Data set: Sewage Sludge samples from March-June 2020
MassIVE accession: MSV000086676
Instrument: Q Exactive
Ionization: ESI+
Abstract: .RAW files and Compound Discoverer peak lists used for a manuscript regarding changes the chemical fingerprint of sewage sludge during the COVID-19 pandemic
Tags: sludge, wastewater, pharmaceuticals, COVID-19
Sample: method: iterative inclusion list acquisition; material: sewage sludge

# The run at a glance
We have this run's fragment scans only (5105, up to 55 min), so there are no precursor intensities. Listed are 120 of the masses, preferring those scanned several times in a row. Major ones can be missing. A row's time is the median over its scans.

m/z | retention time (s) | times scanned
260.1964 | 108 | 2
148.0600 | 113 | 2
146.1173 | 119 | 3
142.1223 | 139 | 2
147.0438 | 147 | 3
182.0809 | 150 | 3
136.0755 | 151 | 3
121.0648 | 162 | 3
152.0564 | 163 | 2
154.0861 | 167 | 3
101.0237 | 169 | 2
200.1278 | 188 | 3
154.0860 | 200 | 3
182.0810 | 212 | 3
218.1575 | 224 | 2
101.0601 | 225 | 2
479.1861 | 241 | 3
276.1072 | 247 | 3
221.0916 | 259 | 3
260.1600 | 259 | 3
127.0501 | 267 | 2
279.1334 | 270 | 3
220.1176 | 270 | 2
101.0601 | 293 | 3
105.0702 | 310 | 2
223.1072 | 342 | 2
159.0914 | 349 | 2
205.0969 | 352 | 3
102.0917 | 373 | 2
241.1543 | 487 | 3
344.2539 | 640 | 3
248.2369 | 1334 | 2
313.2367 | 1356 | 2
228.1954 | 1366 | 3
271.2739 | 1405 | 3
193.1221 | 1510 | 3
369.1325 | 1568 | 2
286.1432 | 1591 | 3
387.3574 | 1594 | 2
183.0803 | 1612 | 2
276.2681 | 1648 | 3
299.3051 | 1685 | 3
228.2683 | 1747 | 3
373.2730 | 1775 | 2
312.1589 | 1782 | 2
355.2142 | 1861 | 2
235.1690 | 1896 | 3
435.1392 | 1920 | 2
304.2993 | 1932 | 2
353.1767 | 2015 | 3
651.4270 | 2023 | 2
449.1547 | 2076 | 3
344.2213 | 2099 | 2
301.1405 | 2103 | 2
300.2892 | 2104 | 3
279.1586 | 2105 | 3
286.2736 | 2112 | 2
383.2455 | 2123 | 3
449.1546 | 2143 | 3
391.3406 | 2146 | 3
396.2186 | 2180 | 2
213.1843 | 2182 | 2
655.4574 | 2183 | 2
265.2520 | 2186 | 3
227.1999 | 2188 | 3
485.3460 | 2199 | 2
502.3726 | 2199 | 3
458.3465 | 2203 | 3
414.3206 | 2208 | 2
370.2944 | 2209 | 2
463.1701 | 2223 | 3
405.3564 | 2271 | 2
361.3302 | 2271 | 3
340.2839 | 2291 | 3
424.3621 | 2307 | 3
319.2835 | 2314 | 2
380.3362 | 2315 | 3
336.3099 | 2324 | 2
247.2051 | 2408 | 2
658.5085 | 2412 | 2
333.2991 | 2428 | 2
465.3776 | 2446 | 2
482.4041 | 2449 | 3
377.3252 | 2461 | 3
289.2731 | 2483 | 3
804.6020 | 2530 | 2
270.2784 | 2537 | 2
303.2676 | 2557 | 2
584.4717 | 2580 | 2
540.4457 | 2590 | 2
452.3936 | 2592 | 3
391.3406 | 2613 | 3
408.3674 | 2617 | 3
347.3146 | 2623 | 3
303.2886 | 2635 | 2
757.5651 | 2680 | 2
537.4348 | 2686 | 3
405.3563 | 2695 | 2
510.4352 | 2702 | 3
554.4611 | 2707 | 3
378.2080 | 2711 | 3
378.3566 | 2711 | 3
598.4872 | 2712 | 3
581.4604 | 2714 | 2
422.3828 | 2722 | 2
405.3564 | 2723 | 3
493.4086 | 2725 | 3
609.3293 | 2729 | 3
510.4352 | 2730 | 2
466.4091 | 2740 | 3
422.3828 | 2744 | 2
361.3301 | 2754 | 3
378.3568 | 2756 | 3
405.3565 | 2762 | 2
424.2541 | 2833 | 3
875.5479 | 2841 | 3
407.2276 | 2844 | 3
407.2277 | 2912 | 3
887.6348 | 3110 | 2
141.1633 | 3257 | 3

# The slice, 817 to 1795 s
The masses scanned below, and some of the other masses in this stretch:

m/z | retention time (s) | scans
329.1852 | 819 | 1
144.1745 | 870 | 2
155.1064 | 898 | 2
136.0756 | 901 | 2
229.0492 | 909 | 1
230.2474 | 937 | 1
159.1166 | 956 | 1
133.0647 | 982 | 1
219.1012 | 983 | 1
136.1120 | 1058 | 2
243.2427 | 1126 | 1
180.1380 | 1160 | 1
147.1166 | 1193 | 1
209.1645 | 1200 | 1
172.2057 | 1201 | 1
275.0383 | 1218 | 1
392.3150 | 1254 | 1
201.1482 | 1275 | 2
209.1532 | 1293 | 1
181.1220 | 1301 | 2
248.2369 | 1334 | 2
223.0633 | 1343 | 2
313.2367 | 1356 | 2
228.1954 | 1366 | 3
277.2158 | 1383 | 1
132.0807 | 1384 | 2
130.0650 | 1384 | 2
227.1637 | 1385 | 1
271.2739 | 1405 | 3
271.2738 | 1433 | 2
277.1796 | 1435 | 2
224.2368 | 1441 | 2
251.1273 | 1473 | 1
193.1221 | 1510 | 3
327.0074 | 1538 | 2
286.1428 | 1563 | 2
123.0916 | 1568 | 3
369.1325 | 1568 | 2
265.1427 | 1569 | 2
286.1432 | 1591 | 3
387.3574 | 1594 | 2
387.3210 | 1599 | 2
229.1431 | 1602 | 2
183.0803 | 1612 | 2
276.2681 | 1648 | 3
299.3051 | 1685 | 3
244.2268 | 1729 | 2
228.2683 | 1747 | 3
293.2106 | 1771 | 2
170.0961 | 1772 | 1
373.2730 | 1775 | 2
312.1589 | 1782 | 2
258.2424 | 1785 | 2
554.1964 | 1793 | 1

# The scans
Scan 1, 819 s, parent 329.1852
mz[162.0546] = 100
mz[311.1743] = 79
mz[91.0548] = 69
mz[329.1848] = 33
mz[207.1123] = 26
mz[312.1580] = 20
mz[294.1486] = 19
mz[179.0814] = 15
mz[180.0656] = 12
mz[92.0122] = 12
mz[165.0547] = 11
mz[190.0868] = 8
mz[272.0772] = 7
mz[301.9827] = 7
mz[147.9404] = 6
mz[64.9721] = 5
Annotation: Best structure, with high confidence: labetalol, CC(CCc1ccccc1)NCC(O)c1ccc(O)c(C(N)=O)c1 (C19H24N2O3, [M+H]+). Class: Benzene and substituted derivatives.
Candidates for C19H24N2O3 [M+H]+, with the chance of each:
96% labetalol, CC(CCc1ccccc1)NCC(O)c1ccc(O)c(C(N)=O)c1
4% not listed
Peak assignments:
329.1848 C19H25N2O3+ (precursor)
294.1486 C19H20NO2+ loss of H2O + NH3
207.1123 C11H15N2O2+
190.0868 C11H12NO2+
180.0656 C9H10NO3+
179.0814 C9H11N2O2+
165.0547 C9H9O3+
162.0546 C9H8NO2+
91.0548 C7H7+ benzyl/tropylium

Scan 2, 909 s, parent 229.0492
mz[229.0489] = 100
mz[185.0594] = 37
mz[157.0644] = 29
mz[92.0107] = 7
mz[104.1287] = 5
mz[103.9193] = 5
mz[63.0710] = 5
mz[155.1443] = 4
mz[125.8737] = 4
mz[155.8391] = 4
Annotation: The ion is C13H9O4+.
Candidates for C13H8O4 [M+H]+, with the chance of each:
11% Urolithin, O=c1oc2cc(O)ccc2c2ccc(O)cc12
89% not listed
Peak assignments:
229.0489 C13H9O4+ (precursor)
185.0594 C12H9O2+ loss of CO2
157.0644 C11H9O+ loss of C2O3

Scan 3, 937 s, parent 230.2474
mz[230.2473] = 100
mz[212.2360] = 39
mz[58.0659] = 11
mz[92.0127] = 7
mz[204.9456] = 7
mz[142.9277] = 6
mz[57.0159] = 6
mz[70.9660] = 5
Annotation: Ion C14H32NO+, likely [M+H]+ of C14H31NO; structure open.

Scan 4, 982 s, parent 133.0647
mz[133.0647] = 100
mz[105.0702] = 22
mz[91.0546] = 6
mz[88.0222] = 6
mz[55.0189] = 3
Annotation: The ion is C9H9O+.
Peak assignments:
133.0647 C9H9O+ (precursor)
105.0702 C8H9+ loss of CO
91.0546 C7H7+ loss of C2H2O
55.0189 C3H3O+ loss of C6H6

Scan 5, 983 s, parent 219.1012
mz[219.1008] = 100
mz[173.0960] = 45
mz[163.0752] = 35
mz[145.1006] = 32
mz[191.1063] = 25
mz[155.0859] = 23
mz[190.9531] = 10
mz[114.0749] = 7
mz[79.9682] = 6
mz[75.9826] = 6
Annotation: The ion is C13H15O3+. Class: Phenylpropanoic acids.
Peak assignments:
219.1008 C13H15O3+ (precursor)
191.1063 C12H15O2+ loss of CO
173.0960 C12H13O+ loss of CH2O2
163.0752 C10H11O2+ loss of C3H4O
155.0859 C12H11+ loss of CH2O2 + H2O
145.1006 C11H13+ loss of C2H2O3

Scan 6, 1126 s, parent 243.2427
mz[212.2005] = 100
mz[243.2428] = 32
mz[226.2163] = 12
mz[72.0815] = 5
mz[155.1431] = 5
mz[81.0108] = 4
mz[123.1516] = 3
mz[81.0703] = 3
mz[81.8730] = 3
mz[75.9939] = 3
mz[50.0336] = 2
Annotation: Ion C14H31N2O+, likely [M+H]+ of C14H30N2O; structure open.
Candidates for C14H30N2O [M+H]+, with the chance of each:
18% N-[3-(methylamino)propyl]decanamide, CCCCCCCCCC(=O)NCCCNC (in silico)
82% not listed
Peak assignments:
243.2428 C14H31N2O+ (precursor)
226.2163 C14H28NO+ loss of NH3
212.2005 C13H26NO+ loss of CH5N
155.1431 C10H19O+ loss of C4H12N2
72.0815 C4H10N+

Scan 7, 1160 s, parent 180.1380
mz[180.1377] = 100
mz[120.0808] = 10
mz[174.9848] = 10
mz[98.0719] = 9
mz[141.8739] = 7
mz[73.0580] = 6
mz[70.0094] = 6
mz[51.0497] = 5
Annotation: Tentative composition C11H18NO+.

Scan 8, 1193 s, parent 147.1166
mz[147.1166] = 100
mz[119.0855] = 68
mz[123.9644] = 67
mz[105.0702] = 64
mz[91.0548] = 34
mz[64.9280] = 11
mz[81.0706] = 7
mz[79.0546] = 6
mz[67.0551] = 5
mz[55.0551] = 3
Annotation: The ion is C11H15+. May be an in-source fragment.
Peak assignments:
147.1166 C11H15+ (precursor)
119.0855 C9H11+ loss of C2H4
105.0702 C8H9+ loss of C3H6
91.0548 C7H7+ loss of C4H8
81.0706 C6H9+ loss of C5H6
79.0546 C6H7+ loss of C5H8
67.0551 C5H7+ loss of C6H8
55.0551 C4H7+ loss of C7H8

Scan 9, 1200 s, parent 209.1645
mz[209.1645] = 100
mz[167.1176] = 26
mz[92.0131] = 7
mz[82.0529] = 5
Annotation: Ion C12H21N2O+, likely [M+H]+ of C12H20N2O; structure open.
Peak assignments:
209.1645 C12H21N2O+ (precursor)
167.1176 C9H15N2O+ loss of C3H6

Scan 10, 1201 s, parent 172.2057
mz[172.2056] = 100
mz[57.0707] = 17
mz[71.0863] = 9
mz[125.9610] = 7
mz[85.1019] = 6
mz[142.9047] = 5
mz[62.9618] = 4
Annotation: The ion is C11H26N+. Class: Organonitrogen compounds.
Peak assignments:
172.2056 C11H26N+ (precursor)
85.1019 C6H13+ loss of C5H13N
71.0863 C5H11+
57.0707 C4H9+

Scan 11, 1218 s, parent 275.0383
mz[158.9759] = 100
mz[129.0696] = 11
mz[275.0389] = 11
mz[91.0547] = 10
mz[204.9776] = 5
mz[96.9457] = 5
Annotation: The ion is C16H13Cl2+.
Candidates for C16H14Cl2O [M+H-H2O]+, with the chance of each:
16% 4-(3,4-dichlorophenyl)-1,2,3,4-tetrahydronaphthalen-1-ol, OC1CCC(c2ccc(Cl)c(Cl)c2)c2ccccc21
84% not listed
Peak assignments:
275.0389 C16H13Cl2+ (precursor)
158.9759 C7H5Cl2+
129.0696 C10H9+
91.0547 C7H7+

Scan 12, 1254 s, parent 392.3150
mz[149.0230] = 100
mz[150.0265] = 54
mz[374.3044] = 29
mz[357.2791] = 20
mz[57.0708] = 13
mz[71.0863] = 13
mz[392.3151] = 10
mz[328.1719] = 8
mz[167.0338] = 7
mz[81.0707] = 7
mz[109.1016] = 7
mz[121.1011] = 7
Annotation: The ion is C24H42NO3+.
Peak assignments:
392.3151 C24H42NO3+ (precursor)
357.2791 C24H37O2+ loss of H2O + NH3
149.0230 C8H5O3+
121.1011 C9H13+
109.1016 C8H13+
81.0707 C6H9+
71.0863 C5H11+
57.0708 C4H9+

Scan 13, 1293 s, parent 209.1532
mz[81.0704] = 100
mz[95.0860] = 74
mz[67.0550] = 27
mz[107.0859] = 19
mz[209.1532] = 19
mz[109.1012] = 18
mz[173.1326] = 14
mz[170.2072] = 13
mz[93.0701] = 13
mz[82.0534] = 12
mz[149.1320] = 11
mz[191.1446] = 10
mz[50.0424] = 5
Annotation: The ion is C13H21O2+.
Peak assignments:
209.1532 C13H21O2+ (precursor)
173.1326 C13H17+ loss of 2 H2O
149.1320 C11H17+ loss of C2H4O2
109.1012 C8H13+
107.0859 C8H11+
95.0860 C7H11+
93.0701 C7H9+
81.0704 C6H9+
67.0550 C5H7+

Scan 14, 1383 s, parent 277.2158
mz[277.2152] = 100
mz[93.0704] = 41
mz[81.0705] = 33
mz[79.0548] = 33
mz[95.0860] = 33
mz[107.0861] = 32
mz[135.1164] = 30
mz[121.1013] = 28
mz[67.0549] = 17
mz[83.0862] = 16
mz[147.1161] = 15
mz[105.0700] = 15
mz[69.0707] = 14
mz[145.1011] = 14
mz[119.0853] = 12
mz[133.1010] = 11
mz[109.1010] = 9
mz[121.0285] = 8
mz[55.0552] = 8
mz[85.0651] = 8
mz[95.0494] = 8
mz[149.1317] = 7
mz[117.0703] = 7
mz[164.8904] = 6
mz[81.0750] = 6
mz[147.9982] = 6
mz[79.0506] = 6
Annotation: Formula candidates: C18H29O2+ 0.66. If C18H29O2+: peaks explained: 145.1011 C11H13+, 135.1164 C10H15+, 133.1010 C10H13+, 121.1013 C9H13+, 121.0285 C7H5O2+, 119.0853 C9H11+, 117.0703 C9H9+, 109.1010 C8H13+, 107.0861 C8H11+, 105.0700 C8H9+, 95.0860 C7H11+, 95.0494 C6H7O+, 93.0704 C7H9+, 85.0651 C5H9O+, 83.0862 C6H11+, 81.0705 C6H9+, 79.0548 C6H7+, 69.0707 C5H9+, 67.0549 C5H7+, 55.0552 C4H7+. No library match.

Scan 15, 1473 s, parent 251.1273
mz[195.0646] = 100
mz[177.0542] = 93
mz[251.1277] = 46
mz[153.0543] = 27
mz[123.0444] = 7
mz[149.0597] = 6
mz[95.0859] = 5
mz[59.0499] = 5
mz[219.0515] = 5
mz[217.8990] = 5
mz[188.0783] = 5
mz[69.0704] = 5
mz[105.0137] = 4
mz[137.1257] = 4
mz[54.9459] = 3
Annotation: Losses from the precursor: C4H8 to 195.0646. Small ions: 123.0444 C7H7O2+, 95.0859 C7H11+. No formula scored well. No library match.

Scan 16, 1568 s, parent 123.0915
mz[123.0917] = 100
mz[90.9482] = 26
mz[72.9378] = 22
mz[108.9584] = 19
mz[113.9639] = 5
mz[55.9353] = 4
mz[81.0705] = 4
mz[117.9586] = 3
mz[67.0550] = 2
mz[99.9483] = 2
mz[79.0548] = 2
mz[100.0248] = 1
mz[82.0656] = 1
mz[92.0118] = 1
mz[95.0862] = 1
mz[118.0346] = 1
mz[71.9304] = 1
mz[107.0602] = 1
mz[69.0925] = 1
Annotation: Likely inorganic or metal-containing ion. This scan alone may not settle the call.

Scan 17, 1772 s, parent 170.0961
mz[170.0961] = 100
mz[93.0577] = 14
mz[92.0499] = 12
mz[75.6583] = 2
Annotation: The ion is C12H12N+.
Peak assignments:
170.0961 C12H12N+ (precursor)
93.0577 C6H7N+•
92.0499 C6H6N+ loss of C6H6

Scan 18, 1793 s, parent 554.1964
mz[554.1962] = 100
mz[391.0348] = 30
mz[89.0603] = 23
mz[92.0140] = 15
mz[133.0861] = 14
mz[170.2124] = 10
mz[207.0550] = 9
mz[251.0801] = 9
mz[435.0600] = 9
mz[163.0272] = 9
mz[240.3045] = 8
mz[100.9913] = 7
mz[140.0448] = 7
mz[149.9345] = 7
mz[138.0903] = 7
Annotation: Small ions: 133.0861 C6H13O3+, 89.0603 C4H9O2+. No formula scored well. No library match.

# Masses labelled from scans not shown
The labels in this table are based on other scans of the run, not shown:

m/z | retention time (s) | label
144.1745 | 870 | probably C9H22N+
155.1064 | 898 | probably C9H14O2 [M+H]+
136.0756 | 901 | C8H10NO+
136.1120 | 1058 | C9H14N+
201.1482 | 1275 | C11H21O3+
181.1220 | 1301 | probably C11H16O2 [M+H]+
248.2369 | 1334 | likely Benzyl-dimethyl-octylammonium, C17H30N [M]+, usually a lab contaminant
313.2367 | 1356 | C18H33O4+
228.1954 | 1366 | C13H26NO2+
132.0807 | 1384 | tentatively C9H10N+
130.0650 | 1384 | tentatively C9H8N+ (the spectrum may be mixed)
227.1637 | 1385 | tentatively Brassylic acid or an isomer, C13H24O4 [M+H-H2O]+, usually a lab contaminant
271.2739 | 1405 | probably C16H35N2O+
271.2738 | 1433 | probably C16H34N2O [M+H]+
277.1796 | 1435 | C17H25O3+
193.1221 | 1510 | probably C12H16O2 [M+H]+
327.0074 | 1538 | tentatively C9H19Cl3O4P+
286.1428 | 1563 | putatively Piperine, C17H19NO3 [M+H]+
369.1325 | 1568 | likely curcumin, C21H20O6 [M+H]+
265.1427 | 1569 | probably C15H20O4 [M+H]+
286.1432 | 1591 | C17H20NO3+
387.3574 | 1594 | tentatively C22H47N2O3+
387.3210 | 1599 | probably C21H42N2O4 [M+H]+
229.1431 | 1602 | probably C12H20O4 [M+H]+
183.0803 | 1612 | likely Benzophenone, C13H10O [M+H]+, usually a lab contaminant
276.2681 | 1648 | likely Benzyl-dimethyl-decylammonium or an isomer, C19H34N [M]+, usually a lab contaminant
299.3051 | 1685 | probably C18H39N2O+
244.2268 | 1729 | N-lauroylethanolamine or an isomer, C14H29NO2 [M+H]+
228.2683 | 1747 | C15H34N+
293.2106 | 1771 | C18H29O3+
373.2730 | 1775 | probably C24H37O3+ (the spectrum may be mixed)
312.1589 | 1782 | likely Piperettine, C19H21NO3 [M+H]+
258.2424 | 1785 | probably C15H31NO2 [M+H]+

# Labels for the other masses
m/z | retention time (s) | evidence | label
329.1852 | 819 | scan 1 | labetalol, C19H24N2O3 [M+H]+
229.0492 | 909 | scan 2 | C13H9O4+
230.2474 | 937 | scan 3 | probably C14H31NO [M+H]+
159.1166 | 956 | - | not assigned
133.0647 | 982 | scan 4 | C9H9O+
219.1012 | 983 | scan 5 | C13H15O3+
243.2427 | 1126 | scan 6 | probably C14H30N2O [M+H]+
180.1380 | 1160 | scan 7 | tentatively C11H18NO+
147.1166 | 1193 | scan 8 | C11H15+
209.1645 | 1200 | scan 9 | probably C12H20N2O [M+H]+
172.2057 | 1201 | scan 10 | C11H26N+
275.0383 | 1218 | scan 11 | C16H13Cl2+
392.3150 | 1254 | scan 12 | C24H42NO3+
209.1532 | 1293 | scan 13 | C13H21O2+
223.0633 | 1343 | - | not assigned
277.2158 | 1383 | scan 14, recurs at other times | not assigned (perhaps background, or a peak's tail)
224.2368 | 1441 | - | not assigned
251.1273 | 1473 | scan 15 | not assigned
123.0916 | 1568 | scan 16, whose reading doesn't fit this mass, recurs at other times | not assigned (perhaps background, or a peak's tail)
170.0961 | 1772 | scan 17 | C12H12N+
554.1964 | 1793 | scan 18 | not assigned